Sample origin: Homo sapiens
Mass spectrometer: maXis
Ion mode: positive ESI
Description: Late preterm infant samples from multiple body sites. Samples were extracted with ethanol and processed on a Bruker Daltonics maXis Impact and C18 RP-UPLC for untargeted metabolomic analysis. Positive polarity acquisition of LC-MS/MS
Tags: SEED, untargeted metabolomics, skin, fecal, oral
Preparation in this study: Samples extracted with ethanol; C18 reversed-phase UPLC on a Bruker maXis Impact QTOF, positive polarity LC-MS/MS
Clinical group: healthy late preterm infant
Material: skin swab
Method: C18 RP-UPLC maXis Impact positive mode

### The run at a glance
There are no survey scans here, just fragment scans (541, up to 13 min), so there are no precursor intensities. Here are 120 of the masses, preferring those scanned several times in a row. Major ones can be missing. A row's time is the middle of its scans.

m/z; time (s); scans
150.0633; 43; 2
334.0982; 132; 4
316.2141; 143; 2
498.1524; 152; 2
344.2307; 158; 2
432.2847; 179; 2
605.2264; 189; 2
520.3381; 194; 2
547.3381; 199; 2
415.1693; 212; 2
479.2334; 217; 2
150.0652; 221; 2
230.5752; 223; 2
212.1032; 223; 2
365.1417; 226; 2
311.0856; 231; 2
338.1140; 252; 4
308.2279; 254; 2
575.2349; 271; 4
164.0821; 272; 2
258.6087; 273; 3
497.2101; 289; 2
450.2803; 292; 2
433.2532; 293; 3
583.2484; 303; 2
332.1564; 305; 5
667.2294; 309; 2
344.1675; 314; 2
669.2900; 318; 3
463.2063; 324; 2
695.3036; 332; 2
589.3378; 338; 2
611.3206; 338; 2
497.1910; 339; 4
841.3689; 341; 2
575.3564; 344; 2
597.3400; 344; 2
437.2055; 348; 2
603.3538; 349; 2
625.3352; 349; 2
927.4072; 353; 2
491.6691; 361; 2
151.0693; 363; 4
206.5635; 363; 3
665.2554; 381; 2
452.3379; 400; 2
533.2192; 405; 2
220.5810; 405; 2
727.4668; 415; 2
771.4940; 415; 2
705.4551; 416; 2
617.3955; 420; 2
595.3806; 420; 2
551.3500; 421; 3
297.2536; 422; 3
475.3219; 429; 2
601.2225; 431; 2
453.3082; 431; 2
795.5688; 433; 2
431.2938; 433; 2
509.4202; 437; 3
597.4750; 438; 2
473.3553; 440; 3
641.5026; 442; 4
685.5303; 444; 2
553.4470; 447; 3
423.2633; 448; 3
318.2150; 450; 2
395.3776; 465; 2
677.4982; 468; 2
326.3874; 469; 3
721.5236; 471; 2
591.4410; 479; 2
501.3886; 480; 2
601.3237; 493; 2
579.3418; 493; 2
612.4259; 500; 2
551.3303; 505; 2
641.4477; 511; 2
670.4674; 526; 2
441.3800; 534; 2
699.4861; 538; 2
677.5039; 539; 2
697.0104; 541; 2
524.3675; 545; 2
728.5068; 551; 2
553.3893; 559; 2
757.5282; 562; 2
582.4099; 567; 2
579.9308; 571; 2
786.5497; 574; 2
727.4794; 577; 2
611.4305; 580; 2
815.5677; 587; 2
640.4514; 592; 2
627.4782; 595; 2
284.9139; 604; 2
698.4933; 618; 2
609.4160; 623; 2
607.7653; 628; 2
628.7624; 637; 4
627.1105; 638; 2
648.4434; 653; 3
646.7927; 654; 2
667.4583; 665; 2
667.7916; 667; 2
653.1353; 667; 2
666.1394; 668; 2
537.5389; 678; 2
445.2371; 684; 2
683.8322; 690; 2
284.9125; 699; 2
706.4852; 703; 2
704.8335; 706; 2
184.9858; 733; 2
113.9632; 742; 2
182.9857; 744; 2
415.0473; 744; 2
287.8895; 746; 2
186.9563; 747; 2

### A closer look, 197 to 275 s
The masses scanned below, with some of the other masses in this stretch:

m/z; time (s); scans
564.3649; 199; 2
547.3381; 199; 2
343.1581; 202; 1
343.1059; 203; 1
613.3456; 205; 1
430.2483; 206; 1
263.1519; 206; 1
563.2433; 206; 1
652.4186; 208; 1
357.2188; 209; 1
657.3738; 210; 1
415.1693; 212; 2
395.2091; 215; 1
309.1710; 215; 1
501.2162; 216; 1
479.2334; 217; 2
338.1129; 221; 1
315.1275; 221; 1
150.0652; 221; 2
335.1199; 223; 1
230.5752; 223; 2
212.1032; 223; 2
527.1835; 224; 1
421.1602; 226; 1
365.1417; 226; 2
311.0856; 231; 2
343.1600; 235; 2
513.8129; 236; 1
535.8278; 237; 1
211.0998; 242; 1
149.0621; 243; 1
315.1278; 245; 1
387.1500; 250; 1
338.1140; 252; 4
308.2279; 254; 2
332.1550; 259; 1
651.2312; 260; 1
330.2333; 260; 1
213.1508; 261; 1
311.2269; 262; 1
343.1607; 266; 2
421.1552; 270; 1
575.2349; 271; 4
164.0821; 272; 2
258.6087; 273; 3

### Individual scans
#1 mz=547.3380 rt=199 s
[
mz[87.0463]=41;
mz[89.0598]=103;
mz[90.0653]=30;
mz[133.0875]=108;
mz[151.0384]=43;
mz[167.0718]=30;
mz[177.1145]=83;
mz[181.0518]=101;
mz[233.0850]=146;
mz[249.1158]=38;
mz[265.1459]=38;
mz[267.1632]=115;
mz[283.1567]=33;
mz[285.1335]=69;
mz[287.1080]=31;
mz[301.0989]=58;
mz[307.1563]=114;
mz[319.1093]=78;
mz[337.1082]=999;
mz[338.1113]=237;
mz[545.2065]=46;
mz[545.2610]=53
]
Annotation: Ion formula C24H51O13+; adduct and structure open. Much of the strong signal is not assigned to this ion.

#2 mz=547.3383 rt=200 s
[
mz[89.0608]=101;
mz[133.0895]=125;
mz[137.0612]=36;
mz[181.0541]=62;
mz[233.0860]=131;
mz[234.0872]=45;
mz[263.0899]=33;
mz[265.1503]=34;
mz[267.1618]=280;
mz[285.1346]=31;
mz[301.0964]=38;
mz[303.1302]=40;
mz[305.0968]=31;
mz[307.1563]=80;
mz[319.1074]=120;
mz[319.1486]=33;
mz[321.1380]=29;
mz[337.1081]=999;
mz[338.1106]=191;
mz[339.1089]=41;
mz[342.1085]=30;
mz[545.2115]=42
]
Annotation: Ion formula C24H51O13+; adduct and structure open. Much of the strong signal is not assigned to this ion.

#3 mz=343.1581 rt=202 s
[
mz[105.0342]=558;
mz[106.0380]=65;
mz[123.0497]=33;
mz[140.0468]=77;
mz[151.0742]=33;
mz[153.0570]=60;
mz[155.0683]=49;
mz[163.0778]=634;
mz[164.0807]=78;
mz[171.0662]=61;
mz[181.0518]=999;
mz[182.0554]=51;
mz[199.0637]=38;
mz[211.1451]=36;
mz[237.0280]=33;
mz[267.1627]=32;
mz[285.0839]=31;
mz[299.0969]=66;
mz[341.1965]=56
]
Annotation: Likely Di(propylene glycol) dibenzoate, CC(COCC(C)OC(=O)c1ccccc1)OC(=O)c1ccccc1 or a close isomer (C20H22O5, [M+H]+). Class: Benzene and substituted derivatives. This scan alone may not settle the call.
Possible structures for C20H22O5 [M+H]+ (probability): Di(propylene glycol) dibenzoate, CC(COCC(C)OC(=O)c1ccccc1)OC(=O)c1ccccc1 33% | 3-(3-benzoyloxypropoxy)propyl benzoate, O=C(OCCCOCCCOC(=O)c1ccccc1)c1ccccc1 13% | 2-(2-benzoyloxypropoxy)propyl benzoate, CC(COC(=O)c1ccccc1)OCC(C)OC(=O)c1ccccc1 13% | 2-(1-benzoyloxypropan-2-yloxy)propyl benzoate, CC(COC(=O)c1ccccc1)OC(C)COC(=O)c1ccccc1 3% | other 38%
Peak formulas, by exact mass: m/z 181.0518 C9H9O4+ loss of C11H14O | m/z 171.0662 C8H11O4+ loss of C12H12O | m/z 105.0342 C7H5O+

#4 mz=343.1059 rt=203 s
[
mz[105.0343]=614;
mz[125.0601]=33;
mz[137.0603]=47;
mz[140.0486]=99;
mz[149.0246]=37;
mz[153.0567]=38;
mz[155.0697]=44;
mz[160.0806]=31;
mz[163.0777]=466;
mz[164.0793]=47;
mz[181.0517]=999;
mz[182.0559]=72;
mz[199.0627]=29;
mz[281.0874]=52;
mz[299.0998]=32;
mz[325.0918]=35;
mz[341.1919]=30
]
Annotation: Tentatively COc1cc(C(=O)OCC2OC(O)C(O)C(O)C2O)cc(OC)c1O or a related isomer (C15H20O10, [M+H-H2O]+).
Possible structures for C15H20O10 [M+H-H2O]+ (probability): COc1cc(C(=O)OCC2OC(O)C(O)C(O)C2O)cc(OC)c1O 30% | Benzoic acid + 1O, 2MeO, O-Hex, COc1cc(C(=O)OC2OC(CO)C(O)C(O)C2O)cc(OC)c1O 8% | COc1cc(C(=O)OC2C(O)OC(CO)C(O)C2O)cc(OC)c1O 5% | COc1cc(C(=O)OC2C(O)C(O)OC(CO)C2O)cc(OC)c1O (in silico) 4% | other 53%
Peak formulas, by exact mass: m/z 181.0517 C9H9O4+ loss of C6H10O5 | m/z 155.0697 C8H11O3+ loss of C7H8O6 | m/z 137.0603 C8H9O2+ | m/z 105.0343 C7H5O+

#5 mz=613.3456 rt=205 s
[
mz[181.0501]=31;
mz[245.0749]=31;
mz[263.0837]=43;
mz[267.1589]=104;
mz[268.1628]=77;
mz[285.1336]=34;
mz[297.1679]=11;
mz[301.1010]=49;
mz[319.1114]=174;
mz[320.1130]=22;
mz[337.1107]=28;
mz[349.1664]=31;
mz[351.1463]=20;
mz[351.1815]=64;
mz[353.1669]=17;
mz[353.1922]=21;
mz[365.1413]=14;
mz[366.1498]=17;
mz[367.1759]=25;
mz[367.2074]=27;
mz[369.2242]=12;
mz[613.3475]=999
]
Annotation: Ion formula probably C26H54NaO14+. Another ion of the same compound would help confirm this.

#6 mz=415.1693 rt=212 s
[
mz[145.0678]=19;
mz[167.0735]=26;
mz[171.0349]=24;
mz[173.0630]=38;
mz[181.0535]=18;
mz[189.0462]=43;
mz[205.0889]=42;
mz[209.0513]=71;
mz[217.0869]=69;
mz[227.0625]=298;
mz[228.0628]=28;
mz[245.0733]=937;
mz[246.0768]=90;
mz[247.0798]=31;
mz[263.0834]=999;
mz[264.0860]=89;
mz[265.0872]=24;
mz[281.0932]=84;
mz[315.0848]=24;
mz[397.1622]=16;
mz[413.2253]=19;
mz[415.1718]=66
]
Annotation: Formula candidates: C22H27N2O4S+ 0.51. If right, neutral C22H26N2O4S, [M+H]+. Assuming C22H27N2O4S+: peaks explained: 245.0733 C13H13N2OS+, 217.0869 C13H13O3+, 205.0889 C9H17O3S+.

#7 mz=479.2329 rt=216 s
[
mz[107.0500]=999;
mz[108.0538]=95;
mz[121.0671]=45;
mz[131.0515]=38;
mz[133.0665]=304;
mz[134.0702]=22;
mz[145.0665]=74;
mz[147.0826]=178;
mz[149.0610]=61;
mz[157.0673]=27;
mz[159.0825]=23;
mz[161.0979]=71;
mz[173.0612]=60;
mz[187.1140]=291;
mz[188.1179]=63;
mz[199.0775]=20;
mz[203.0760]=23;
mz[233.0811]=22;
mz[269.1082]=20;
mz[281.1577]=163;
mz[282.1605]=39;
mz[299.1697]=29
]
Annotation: Tentatively OCC1OC(OC(CCc2ccc(O)cc2)CC(O)CCc2ccc(O)cc2)C(O)C(O)C1O or a related isomer (C25H34O9, [M+H]+).
Peak formulas, by exact mass: m/z 281.1577 C12H25O7+ loss of C13H10O2 | m/z 187.1140 C13H15O+ | m/z 173.0612 C11H9O2+ | m/z 161.0979 C11H13O+ | m/z 149.0610 C9H9O2+ | m/z 145.0665 C10H9O+ | m/z 133.0665 C9H9O+ | m/z 107.0500 C7H7O+

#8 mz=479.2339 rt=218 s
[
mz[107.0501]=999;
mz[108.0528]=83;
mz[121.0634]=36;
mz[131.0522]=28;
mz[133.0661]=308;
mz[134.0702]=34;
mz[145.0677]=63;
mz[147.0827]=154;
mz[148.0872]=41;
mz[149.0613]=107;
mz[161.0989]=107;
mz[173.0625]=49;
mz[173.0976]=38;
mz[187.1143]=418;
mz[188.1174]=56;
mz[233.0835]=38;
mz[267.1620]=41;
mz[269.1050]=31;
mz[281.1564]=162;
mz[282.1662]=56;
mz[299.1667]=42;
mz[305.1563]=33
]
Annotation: Tentatively OCC1OC(OC(CCc2ccc(O)cc2)CC(O)CCc2ccc(O)cc2)C(O)C(O)C1O or a related isomer (C25H34O9, [M+H]+). This scan alone may not settle the call.
Peak formulas, by exact mass: m/z 299.1667 C19H23O3+ loss of C6H12O6 | m/z 281.1564 C19H21O2+ loss of C6H14O7 | m/z 267.1620 C15H23O4+ | m/z 149.0613 C9H9O2+ | m/z 133.0661 C9H9O+ | m/z 107.0501 C7H7O+

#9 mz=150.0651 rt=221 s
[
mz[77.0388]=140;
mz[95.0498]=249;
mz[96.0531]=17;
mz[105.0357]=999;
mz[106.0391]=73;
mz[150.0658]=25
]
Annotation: Ion formula probably C7H8N3O+. This scan alone may not settle the call. Much of the strong signal is not assigned to this ion.

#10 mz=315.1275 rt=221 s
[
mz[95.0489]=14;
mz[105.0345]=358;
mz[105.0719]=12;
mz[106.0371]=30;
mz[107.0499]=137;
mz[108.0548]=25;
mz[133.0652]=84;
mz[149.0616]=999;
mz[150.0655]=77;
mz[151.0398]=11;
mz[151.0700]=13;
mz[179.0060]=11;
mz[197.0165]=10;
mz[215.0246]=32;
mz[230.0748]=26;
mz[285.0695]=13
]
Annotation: Likely Diethylene glycol dibenzoate, O=C(OCCOCCOC(=O)c1ccccc1)c1ccccc1 or a close isomer (C18H18O5, [M+H]+).
Possible structures for C18H18O5 [M+H]+ (probability): Diethylene glycol dibenzoate, O=C(OCCOCCOC(=O)c1ccccc1)c1ccccc1 48% | other 52%
Peak formulas, by exact mass: m/z 149.0616 C9H9O2+ loss of C9H10O3 | m/z 133.0652 C9H9O+ loss of C9H10O4 | m/z 107.0499 C7H7O+ | m/z 105.0345 C7H5O+

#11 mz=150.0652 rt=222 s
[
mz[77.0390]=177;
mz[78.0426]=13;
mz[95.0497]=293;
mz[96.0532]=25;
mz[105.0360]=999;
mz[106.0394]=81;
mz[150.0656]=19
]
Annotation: Ion formula probably C7H8N3O+. This scan alone may not settle the call. Much of the strong signal is not assigned to this ion.

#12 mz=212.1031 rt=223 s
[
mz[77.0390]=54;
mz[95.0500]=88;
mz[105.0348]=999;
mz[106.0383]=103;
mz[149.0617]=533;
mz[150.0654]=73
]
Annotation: Formula candidates: C9H14N3O3+ 0.83. If right, neutral C9H13N3O3, [M+H]+. Assuming C9H14N3O3+: assigned product ions: 105.0348 C7H5O+, 95.0500 C6H7O+, 77.0390 C6H5+.

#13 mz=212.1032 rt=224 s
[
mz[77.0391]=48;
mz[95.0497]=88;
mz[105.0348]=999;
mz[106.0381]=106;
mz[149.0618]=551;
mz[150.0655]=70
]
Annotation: Formula candidates: C9H14N3O3+ 0.83. If right, neutral C9H13N3O3, [M+H]+. Assuming C9H14N3O3+: assigned ions: 105.0348 C7H5O+, 95.0497 C6H7O+, 77.0391 C6H5+.

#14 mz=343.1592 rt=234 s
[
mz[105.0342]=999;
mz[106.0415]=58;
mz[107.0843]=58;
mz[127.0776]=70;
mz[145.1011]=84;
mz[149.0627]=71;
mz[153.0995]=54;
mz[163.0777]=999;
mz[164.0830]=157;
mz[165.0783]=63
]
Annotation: [M+H]+ of C20H22O5; best candidate, uncertain: Di(propylene glycol) dibenzoate, CC(COCC(C)OC(=O)c1ccccc1)OC(=O)c1ccccc1.

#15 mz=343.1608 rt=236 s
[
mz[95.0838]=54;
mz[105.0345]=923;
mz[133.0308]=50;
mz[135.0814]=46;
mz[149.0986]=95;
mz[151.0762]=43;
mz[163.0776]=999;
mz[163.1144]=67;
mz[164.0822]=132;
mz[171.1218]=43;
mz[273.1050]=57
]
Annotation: Formula candidates: C18H23N4OS+ 0.12.

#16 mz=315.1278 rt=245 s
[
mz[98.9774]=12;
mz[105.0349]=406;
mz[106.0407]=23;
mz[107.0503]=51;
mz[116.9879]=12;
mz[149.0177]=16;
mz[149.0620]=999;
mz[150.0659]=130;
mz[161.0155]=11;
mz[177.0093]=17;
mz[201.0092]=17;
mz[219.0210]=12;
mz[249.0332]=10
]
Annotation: Formula candidates: C16H19N4OS+ 0.45.

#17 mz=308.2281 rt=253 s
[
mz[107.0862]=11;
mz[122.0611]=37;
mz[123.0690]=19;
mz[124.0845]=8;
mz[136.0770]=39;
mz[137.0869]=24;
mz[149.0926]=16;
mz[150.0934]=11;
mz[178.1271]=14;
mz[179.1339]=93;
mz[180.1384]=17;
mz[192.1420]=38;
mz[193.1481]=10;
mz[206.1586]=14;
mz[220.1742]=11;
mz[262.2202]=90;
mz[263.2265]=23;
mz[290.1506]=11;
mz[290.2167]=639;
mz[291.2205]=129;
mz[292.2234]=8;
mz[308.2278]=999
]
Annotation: Losses from the precursor: H2O to 290.2167, CH2O2 to 262.2202.

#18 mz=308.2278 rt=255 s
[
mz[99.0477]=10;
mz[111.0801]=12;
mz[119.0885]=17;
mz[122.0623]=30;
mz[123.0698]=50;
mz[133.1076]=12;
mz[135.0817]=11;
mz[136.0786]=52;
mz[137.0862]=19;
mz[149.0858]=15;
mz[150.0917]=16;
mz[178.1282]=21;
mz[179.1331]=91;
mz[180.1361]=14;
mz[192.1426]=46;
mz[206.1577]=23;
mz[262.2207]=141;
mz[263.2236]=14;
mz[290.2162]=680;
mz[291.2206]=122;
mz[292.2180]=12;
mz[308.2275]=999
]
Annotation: Losses from the precursor: H2O to 290.2162, CH2O2 to 262.2207.

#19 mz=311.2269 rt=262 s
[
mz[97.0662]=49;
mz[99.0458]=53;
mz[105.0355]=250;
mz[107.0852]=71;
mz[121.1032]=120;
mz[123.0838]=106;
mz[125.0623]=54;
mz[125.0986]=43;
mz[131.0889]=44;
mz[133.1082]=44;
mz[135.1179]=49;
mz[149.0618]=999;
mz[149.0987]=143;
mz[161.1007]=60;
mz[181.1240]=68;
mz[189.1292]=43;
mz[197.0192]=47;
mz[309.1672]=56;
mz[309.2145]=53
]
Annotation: Low-mass fragments fit 121.1032 C9H13+, 99.0458 C5H7O2+.

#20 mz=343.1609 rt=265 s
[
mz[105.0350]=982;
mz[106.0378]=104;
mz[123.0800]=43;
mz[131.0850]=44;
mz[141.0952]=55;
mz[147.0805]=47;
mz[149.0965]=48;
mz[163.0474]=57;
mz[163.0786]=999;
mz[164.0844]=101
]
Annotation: Ion formula probably C18H20FN4O2+. This scan alone may not settle the call.

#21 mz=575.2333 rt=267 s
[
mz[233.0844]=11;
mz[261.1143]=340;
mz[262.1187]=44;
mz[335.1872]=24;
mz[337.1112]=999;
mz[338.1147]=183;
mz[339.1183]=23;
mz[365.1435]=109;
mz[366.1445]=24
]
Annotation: Ion formula probably C31H36NaO9+. This scan alone may not settle the call.
Peak formulas, by exact mass: m/z 337.1112 C20H17O5+ | m/z 261.1143 C15H17O4+

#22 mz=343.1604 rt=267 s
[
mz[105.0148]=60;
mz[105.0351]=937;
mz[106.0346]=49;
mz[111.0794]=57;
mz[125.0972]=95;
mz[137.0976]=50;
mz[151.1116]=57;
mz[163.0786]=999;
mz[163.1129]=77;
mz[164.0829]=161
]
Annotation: Ion formula probably C18H20FN4O2+. This scan alone may not settle the call.
Peak formulas, by exact mass: m/z 125.0972 C8H13O+

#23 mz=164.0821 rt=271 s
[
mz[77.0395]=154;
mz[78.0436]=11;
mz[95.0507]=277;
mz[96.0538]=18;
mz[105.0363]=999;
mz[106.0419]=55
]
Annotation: Ion formula probably C8H10N3O+. Much of the strong signal is not assigned to this ion.

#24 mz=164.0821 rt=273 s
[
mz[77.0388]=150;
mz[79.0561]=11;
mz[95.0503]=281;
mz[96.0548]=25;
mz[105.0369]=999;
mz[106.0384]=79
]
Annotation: Ion formula probably C8H10N3O+. Much of the strong signal is not assigned to this ion.

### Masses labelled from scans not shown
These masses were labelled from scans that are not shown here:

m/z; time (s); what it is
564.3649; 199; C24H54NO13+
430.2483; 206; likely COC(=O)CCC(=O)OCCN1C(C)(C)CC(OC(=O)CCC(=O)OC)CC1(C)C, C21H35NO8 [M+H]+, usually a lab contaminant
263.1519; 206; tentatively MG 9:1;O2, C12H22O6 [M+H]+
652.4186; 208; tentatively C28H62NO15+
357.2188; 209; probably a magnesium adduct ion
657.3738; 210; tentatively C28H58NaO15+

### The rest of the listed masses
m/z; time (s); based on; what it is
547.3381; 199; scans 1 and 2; probably C24H51O13+ (the spectrum may be mixed)
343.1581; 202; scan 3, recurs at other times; likely Di(propylene glycol) dibenzoate or an isomer, C20H22O5 [M+H]+, usually a lab contaminant (perhaps background, or a peak's tail)
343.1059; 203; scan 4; tentatively COc1cc(C(=O)OCC2OC(O)C(O)C(O)C2O)cc(OC)c1O or an isomer, C15H20O10 [M+H-H2O]+
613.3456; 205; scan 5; tentatively C26H54NaO14+
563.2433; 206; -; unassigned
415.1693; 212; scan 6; unassigned
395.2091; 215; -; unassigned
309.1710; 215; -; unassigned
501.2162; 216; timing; probably [M+Na]+ of the molecule that gives 479.2334 (C25H34O9)
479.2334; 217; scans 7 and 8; tentatively OCC1OC(OC(CCc2ccc(O)cc2)CC(O)CCc2ccc(O)cc2)C(O)C(O)C1O or an isomer, C25H34O9 [M+H]+
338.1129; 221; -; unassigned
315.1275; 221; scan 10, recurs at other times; likely Diethylene glycol dibenzoate or an isomer, C18H18O5 [M+H]+, usually a lab contaminant (perhaps background, or a peak's tail)
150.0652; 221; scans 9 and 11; tentatively C7H8N3O+ (the spectrum may be mixed)
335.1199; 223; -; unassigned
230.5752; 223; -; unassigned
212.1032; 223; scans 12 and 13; unassigned
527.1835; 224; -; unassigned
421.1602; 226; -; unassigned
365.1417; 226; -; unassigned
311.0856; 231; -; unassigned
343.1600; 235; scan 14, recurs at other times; tentatively Di(propylene glycol) dibenzoate, C20H22O5 [M+H]+, usually a lab contaminant (perhaps background, or a peak's tail)
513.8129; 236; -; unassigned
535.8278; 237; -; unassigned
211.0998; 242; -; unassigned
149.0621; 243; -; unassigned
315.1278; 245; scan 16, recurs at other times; unassigned (perhaps background, or a peak's tail)
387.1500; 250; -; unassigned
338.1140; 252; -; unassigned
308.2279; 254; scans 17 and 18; unassigned
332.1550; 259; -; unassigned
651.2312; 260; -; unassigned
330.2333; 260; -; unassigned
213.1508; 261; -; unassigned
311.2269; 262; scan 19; unassigned
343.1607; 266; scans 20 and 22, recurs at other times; tentatively C18H20FN4O2+ (perhaps background, or a peak's tail)
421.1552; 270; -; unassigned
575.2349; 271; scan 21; tentatively C31H36NaO9+
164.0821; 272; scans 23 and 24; tentatively C8H10N3O+ (the spectrum may be mixed)
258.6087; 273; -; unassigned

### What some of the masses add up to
- At 217 s, 2 masses probably come from one molecule, tentatively OCC1OC(OC(CCc2ccc(O)cc2)CC(O)CCc2ccc(O)cc2)C(O)C(O)C1O or an isomer (C25H34O9): 479.2334 [M+H]+ and 501.2162 [M+Na]+.